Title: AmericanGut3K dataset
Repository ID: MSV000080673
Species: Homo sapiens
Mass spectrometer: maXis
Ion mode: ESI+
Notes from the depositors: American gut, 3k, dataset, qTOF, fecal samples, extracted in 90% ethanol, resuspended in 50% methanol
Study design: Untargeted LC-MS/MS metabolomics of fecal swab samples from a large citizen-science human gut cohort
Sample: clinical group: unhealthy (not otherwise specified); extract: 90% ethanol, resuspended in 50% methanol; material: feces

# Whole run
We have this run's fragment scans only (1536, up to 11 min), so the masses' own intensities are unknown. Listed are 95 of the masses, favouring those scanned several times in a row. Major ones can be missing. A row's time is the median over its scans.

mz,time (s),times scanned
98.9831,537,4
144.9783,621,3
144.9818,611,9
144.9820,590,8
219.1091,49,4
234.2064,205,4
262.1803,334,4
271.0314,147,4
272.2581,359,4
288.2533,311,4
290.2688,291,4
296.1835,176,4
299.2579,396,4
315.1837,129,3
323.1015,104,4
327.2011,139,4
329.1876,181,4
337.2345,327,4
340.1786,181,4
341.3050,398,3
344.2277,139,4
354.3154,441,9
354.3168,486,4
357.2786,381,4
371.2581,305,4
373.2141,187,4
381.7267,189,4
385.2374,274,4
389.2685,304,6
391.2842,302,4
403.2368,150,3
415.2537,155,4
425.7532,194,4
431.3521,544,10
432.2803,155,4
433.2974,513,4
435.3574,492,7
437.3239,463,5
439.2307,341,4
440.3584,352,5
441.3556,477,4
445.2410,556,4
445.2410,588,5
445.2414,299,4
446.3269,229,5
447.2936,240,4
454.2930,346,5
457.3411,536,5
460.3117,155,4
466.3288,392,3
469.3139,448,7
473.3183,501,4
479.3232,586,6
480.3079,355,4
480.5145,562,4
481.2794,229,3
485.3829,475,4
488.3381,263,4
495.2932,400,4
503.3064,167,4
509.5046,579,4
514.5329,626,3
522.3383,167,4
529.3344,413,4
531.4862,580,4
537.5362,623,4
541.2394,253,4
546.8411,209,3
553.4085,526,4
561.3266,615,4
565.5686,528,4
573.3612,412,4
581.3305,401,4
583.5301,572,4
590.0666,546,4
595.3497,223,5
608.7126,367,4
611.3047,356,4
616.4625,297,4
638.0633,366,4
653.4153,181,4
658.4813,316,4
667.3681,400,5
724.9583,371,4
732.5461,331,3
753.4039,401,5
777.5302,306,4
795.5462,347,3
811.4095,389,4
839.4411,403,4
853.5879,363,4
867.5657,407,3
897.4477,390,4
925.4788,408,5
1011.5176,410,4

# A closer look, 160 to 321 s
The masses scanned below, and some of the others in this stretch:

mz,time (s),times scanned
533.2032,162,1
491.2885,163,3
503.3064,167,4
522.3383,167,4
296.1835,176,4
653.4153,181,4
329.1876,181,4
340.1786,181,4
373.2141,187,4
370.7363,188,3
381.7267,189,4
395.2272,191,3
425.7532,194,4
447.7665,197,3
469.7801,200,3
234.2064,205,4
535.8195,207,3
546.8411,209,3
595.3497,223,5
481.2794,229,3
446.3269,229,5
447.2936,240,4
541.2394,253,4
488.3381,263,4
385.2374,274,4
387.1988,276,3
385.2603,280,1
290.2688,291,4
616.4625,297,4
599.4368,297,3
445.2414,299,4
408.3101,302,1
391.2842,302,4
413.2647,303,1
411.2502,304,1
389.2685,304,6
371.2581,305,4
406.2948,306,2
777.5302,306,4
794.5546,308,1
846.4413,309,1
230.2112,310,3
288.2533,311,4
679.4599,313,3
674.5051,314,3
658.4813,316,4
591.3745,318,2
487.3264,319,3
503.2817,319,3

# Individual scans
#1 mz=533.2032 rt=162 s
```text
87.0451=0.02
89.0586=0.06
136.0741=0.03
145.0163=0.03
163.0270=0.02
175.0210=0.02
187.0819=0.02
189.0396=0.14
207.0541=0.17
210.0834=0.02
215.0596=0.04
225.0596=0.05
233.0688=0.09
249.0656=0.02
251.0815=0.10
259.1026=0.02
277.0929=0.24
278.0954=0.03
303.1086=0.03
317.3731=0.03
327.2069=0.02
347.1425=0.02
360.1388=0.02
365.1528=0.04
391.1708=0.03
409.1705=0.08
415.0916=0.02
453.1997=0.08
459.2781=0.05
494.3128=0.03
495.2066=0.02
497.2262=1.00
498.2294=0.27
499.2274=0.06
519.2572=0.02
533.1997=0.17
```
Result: Mass differences fit HCl to 497.2262. Low-mass fragments fit 89.0586 C4H9O2+. No formula scored well. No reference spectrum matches.

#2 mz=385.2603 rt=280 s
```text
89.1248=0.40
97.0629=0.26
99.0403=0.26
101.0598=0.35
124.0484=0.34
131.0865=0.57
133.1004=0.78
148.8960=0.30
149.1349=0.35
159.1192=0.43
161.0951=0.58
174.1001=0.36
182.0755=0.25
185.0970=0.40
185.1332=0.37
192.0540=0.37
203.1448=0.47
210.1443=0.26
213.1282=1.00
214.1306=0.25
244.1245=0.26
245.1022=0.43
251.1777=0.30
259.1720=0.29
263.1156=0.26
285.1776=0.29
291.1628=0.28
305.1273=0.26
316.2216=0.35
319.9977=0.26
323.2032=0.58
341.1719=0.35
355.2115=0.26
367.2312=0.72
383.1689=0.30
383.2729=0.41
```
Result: Low-mass fragments fit 133.1004 C10H13+, 101.0598 C5H9O2+. No formula scored well. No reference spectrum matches.

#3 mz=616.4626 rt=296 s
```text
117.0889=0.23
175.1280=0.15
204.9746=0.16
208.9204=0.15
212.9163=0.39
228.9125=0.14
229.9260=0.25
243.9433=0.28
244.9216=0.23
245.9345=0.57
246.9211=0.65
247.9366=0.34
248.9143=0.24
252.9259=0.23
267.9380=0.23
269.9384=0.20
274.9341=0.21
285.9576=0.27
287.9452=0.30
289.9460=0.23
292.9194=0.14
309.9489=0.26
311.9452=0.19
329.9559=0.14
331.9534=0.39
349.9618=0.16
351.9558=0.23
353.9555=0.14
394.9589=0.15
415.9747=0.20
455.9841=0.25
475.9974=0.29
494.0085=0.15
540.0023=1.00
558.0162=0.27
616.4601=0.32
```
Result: Ion formula probably C30H66NO11+. A better scan would help confirm this. Much of the strong signal is not assigned to this ion.

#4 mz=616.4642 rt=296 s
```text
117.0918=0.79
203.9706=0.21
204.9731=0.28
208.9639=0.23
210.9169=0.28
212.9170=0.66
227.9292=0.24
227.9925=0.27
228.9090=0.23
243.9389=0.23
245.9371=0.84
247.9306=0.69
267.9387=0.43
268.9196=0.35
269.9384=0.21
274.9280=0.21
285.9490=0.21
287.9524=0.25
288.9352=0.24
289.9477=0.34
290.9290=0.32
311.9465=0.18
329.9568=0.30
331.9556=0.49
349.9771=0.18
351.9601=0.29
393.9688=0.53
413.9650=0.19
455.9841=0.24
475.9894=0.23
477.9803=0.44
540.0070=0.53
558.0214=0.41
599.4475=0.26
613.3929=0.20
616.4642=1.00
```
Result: Ion formula probably C30H66NO11+. A better scan would help confirm this. Much of the strong signal is not assigned to this ion.

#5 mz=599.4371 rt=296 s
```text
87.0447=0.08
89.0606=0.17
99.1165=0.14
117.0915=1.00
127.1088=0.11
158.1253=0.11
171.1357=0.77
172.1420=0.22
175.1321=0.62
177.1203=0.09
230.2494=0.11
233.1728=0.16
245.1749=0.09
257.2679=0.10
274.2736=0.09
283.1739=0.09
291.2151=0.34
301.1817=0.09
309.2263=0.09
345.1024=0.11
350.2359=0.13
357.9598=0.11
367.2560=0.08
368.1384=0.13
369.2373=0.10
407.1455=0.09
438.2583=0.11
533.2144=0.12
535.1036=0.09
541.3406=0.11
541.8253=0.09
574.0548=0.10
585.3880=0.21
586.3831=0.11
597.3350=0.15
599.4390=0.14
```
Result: Ion formula probably C30H63O11+. Much of the strong signal is not assigned to this ion.

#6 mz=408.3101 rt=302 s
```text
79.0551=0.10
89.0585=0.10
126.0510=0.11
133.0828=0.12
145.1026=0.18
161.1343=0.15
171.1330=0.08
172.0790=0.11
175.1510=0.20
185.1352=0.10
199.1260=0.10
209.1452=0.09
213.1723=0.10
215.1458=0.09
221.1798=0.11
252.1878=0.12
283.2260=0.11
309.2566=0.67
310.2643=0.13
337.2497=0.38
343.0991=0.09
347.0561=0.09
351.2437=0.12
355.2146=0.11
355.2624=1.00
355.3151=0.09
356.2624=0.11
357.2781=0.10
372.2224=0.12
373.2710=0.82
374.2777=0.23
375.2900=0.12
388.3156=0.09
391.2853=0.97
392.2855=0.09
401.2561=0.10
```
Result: Ion C24H42NO4+, likely [M+NH4]+ of C24H38O4; structure open. Estimated probability 0.90.
Chance of each structure for C24H38O4 [M+NH4]+:
  9% 3a,7k-chenodeoxy-cholic-acid, CC(CCC(=O)O)C1CCC2C3C(=O)CC4CC(O)CCC4(C)C3CCC12C
  8% 7beta-Hydroxy-12-oxo-5beta-cholan-24-oic Acid, CC(CCC(=O)O)C1CCC2C3C(O)CC4CCCCC4(C)C3CC(=O)C12C
  8% 12-Ketolithocholic acid, CC(CCC(=O)O)C1CCC2C3CCC4CC(O)CCC4(C)C3CC(=O)C12C
  75% something else
Peak formulas, by exact mass:
  391.2853 = C24H39O4+
  373.2710 = C24H37O3+
  355.2624 = C24H35O2+
  337.2497 = C24H33O+
  310.2643 = C23H34+•
  309.2566 = C23H33+
  283.2260 = C17H31O3+
  79.0551 = C6H7+

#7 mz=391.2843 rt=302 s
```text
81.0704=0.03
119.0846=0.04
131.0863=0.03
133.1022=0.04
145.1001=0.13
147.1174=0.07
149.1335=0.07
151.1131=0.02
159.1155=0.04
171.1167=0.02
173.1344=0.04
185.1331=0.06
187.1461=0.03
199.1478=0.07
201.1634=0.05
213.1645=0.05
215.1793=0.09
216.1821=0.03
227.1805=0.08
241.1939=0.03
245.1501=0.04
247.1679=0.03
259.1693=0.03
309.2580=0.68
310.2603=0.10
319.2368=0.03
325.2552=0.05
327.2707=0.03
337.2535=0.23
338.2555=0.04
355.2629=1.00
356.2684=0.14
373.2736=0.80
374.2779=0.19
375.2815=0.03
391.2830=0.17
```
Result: Elutes with scan 6, and the two masses fit one molecule, C24H38O4, as [M+NH4]+ there and [M+H]+ here. Tentative: 12-Ketolithocholic acid (C24H38O4, [M+H]+), C(C)(CCC(=O)O)C1CCC2C3CCC4CC(O)CCC4(C)C3CC(=O)C12C, or a close isomer. Belongs to Lipids and lipid-like molecules > Steroids and steroid derivatives.
Peak formulas, by exact mass:
  391.2830 = C24H39O4+ (precursor)
  373.2736 = C24H37O3+
  355.2629 = C24H35O2+
  337.2535 = C24H33O+
  309.2580 = C23H33+
  259.1693 = C17H23O2+
  247.1679 = C16H23O2+
  215.1793 = C16H23+
  213.1645 = C16H21+
  201.1634 = C15H21+
  199.1478 = C15H19+
  145.1001 = C11H13+

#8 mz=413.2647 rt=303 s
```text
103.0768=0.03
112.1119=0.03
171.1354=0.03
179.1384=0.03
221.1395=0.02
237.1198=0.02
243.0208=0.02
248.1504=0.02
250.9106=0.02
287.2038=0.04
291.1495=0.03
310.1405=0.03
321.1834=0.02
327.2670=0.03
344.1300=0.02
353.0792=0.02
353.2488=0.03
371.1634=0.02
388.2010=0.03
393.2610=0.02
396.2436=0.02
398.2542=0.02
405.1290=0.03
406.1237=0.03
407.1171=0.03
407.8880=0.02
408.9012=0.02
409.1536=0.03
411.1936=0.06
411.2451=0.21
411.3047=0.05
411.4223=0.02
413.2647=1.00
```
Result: Elutes with scan 7, and the two masses fit one molecule, C24H38O4, as [M+H]+ there and [M+Na]+ here. That would make the ion C24H38NaO4+.

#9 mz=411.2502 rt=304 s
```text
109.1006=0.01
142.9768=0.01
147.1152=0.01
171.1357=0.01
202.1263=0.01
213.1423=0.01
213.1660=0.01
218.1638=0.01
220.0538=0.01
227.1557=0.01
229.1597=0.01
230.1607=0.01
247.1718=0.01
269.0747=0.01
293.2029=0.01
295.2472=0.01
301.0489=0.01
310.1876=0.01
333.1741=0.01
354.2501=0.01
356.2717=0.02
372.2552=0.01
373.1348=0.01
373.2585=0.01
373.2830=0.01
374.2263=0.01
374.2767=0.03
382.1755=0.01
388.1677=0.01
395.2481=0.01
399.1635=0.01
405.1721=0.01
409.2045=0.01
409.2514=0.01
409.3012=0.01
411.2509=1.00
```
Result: Ion formula probably C24H36NaO4+. A better scan would help confirm this.

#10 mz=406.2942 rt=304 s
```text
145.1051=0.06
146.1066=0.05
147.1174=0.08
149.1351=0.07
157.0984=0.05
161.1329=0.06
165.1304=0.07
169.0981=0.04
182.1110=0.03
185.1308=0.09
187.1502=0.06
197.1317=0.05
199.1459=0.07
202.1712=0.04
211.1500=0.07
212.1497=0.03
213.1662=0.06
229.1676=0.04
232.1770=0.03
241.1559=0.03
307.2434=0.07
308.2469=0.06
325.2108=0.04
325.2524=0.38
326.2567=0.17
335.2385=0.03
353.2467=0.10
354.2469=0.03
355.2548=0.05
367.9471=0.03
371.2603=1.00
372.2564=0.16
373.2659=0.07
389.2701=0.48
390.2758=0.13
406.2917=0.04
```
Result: Composition C24H40NO4+; not identified further. A better scan would help confirm this.

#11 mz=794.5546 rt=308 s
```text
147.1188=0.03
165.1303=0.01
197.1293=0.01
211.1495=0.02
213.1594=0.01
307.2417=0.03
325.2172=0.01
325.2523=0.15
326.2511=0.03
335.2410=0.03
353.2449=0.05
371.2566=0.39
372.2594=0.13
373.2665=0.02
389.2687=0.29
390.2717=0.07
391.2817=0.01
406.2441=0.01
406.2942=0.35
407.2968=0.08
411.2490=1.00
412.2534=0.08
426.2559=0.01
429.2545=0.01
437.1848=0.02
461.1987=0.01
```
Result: Composition C48H76NO8+; not identified further. This ion alone may not settle the call. Estimated probability 0.93.
Peak formulas, by exact mass:
  406.2942 = C24H40NO4+
  389.2687 = C24H37O4+
  371.2566 = C24H35O3+
  353.2449 = C24H33O2+
  325.2523 = C23H33O+

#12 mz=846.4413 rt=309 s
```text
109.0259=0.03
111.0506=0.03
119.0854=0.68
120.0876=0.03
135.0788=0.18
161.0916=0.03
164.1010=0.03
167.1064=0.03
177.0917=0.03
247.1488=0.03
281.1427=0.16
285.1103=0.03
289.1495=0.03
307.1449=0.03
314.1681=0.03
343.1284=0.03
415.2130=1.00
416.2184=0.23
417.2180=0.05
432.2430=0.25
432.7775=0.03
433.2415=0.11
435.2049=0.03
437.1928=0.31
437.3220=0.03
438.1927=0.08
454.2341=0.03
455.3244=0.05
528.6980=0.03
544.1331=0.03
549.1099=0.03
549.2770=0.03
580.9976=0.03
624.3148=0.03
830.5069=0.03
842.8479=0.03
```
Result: Ion formula probably C48H64NO12+. This ion alone may not settle the call. Estimated probability 0.70.
Peak formulas, by exact mass:
  438.1927 = C25H28NO6+
  437.1928 = C26H29O6+
  433.2415 = C21H37O9+
  432.2430 = C17H38NO11+
  119.0854 = C9H11+

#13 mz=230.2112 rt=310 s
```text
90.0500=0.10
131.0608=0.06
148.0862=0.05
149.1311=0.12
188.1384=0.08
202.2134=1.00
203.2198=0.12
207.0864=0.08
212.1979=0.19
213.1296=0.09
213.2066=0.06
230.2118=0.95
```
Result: Composition C13H28NO2+; not identified further. A better scan would help confirm this.

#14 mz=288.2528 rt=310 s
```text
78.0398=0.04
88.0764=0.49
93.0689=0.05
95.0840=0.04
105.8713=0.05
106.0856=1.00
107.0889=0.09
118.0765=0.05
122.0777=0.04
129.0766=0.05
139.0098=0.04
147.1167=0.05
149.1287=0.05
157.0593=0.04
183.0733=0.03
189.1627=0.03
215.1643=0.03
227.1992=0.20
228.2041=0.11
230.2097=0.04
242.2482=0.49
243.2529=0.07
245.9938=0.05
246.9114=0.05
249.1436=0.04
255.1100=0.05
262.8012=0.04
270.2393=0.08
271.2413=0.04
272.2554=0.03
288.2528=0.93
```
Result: Likely Lauryl diethanolamide, CCCCCCCCCCCC(=O)N(CCO)CCO or a close isomer (C16H33NO3, [M+H]+). Estimated probability 0.79. Likely class: Fatty Acyls.
Peak formulas, by exact mass:
  288.2528 = C16H34NO3+ (precursor)
  242.2482 = C15H32NO+
  227.1992 = C14H27O2+
  147.1167 = C11H15+
  106.0856 = C4H12NO2+
  93.0689 = C7H9+
  88.0764 = C4H10NO+

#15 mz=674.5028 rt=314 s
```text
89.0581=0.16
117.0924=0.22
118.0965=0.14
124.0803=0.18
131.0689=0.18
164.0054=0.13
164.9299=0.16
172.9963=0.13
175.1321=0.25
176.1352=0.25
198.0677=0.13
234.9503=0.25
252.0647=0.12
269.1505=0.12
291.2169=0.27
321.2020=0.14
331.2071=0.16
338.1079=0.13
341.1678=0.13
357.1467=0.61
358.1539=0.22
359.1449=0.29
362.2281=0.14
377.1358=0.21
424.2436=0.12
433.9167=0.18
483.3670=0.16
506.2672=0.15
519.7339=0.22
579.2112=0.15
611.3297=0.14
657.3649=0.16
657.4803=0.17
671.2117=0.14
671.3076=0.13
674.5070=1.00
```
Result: Ion formula probably C33H72NO12+. A better scan would help confirm this.

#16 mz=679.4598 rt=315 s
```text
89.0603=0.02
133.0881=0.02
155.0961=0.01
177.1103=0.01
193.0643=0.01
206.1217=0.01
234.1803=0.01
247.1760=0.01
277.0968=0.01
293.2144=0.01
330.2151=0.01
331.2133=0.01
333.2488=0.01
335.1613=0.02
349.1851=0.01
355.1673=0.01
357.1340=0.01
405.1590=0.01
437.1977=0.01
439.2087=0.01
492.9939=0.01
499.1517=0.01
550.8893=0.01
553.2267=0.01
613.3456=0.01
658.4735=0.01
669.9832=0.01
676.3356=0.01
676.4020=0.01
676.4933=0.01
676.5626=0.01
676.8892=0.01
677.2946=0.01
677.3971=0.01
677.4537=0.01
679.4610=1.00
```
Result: Ion formula probably C33H68NaO12+. This ion alone may not settle the call.

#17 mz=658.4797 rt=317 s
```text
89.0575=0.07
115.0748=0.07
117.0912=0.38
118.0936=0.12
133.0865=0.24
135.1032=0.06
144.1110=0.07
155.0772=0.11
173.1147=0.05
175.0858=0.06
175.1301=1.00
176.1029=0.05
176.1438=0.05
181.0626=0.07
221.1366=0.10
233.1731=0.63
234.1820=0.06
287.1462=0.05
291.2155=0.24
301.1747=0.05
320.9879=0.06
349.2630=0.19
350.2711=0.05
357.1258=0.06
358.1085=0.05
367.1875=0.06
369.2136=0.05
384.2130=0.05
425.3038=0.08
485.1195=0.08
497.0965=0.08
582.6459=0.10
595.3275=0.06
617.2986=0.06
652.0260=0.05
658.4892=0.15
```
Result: Low-mass fragments fit 133.0865 C6H13O3+, 117.0912 C6H13O2+. No formula scored well. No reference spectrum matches.

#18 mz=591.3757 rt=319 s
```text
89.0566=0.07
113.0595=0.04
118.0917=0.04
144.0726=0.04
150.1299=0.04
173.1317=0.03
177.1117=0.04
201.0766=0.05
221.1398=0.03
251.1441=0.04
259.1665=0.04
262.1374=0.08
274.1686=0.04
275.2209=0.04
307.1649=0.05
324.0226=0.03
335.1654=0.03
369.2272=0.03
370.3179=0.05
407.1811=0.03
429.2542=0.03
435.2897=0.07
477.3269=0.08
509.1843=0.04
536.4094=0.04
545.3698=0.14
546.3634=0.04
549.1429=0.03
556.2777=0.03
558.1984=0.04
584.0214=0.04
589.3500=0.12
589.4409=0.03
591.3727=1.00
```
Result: Mass differences fit CH2O2 to 545.3698. Low-mass fragments fit 173.1317 C13H17+. No formula scored well. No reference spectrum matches.

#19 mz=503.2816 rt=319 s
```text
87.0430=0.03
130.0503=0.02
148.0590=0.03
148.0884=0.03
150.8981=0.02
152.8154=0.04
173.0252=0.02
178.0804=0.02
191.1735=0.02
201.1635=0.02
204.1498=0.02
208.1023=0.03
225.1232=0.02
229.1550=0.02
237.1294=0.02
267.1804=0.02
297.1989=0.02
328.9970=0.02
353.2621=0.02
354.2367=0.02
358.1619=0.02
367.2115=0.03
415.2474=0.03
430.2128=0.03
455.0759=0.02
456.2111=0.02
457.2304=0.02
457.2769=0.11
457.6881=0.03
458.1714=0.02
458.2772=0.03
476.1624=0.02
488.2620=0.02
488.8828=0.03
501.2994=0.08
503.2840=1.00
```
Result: Mass differences fit CH2O2 to 457.2769. Low-mass fragments fit 130.0503 C5H8NO3+, 87.0430 C4H7O2+. No formula scored well. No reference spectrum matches.

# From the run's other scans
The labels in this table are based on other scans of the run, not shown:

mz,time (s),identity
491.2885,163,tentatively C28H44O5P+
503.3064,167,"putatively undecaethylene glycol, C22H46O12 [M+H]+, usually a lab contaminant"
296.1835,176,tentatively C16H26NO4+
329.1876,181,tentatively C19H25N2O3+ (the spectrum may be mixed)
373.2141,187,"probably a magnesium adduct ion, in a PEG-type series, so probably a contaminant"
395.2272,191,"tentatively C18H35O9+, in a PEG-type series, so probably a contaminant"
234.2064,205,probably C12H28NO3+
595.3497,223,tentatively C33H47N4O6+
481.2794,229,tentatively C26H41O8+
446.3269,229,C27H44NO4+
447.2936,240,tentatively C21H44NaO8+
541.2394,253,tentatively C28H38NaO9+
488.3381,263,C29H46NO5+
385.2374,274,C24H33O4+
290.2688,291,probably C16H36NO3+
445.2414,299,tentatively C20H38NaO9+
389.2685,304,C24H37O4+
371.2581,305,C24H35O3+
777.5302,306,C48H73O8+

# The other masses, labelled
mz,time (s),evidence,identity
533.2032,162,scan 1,no label
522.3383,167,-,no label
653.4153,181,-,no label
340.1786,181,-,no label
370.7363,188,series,"likely a PEG-type polymer or detergent, in a series with steps of C2H4O"
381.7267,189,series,"likely a PEG-type polymer or detergent, in a series with steps of C2H4O"
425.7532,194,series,"likely a PEG-type polymer or detergent, in a series with steps of C2H4O"
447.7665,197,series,"likely a PEG-type polymer or detergent, in a series with steps of C2H4O"
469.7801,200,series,"likely a PEG-type polymer or detergent, in a series with steps of C2H4O"
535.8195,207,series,"likely a PEG-type polymer or detergent, in a series with steps of C2H4O"
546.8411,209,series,"likely a PEG-type polymer or detergent, in a series with steps of C2H4O"
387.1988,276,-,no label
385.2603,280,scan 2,no label
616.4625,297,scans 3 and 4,tentatively C30H66NO11+ (the spectrum may be mixed)
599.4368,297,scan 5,tentatively C30H63O11+ (the spectrum may be mixed)
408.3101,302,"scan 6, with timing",probably [M+NH4]+ of the molecule that gives 391.2842 (tentatively 12-Ketolithocholic acid or an isomer)
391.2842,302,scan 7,"tentatively 12-Ketolithocholic acid or an isomer, C24H38O4 [M+H]+"
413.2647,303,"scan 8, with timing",probably [M+Na]+ of the molecule that gives 391.2842 (tentatively 12-Ketolithocholic acid or an isomer)
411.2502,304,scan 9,tentatively C24H36NaO4+
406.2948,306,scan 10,probably C24H40NO4+
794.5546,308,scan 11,probably C48H76NO8+
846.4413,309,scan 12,tentatively C48H64NO12+
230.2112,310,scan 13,probably C13H28NO2+
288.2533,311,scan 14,"likely Lauryl diethanolamide or an isomer, C16H33NO3 [M+H]+, usually a lab contaminant"
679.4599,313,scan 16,tentatively C33H68NaO12+
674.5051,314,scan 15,tentatively C33H72NO12+
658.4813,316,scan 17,no label
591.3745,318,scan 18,no label
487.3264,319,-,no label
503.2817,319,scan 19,no label

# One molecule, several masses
- At 302 s, 3 masses probably come from one molecule, tentatively 12-Ketolithocholic acid or an isomer (C24H38O4): 391.2842 [M+H]+, 413.2647 [M+Na]+ and 408.3101 [M+NH4]+.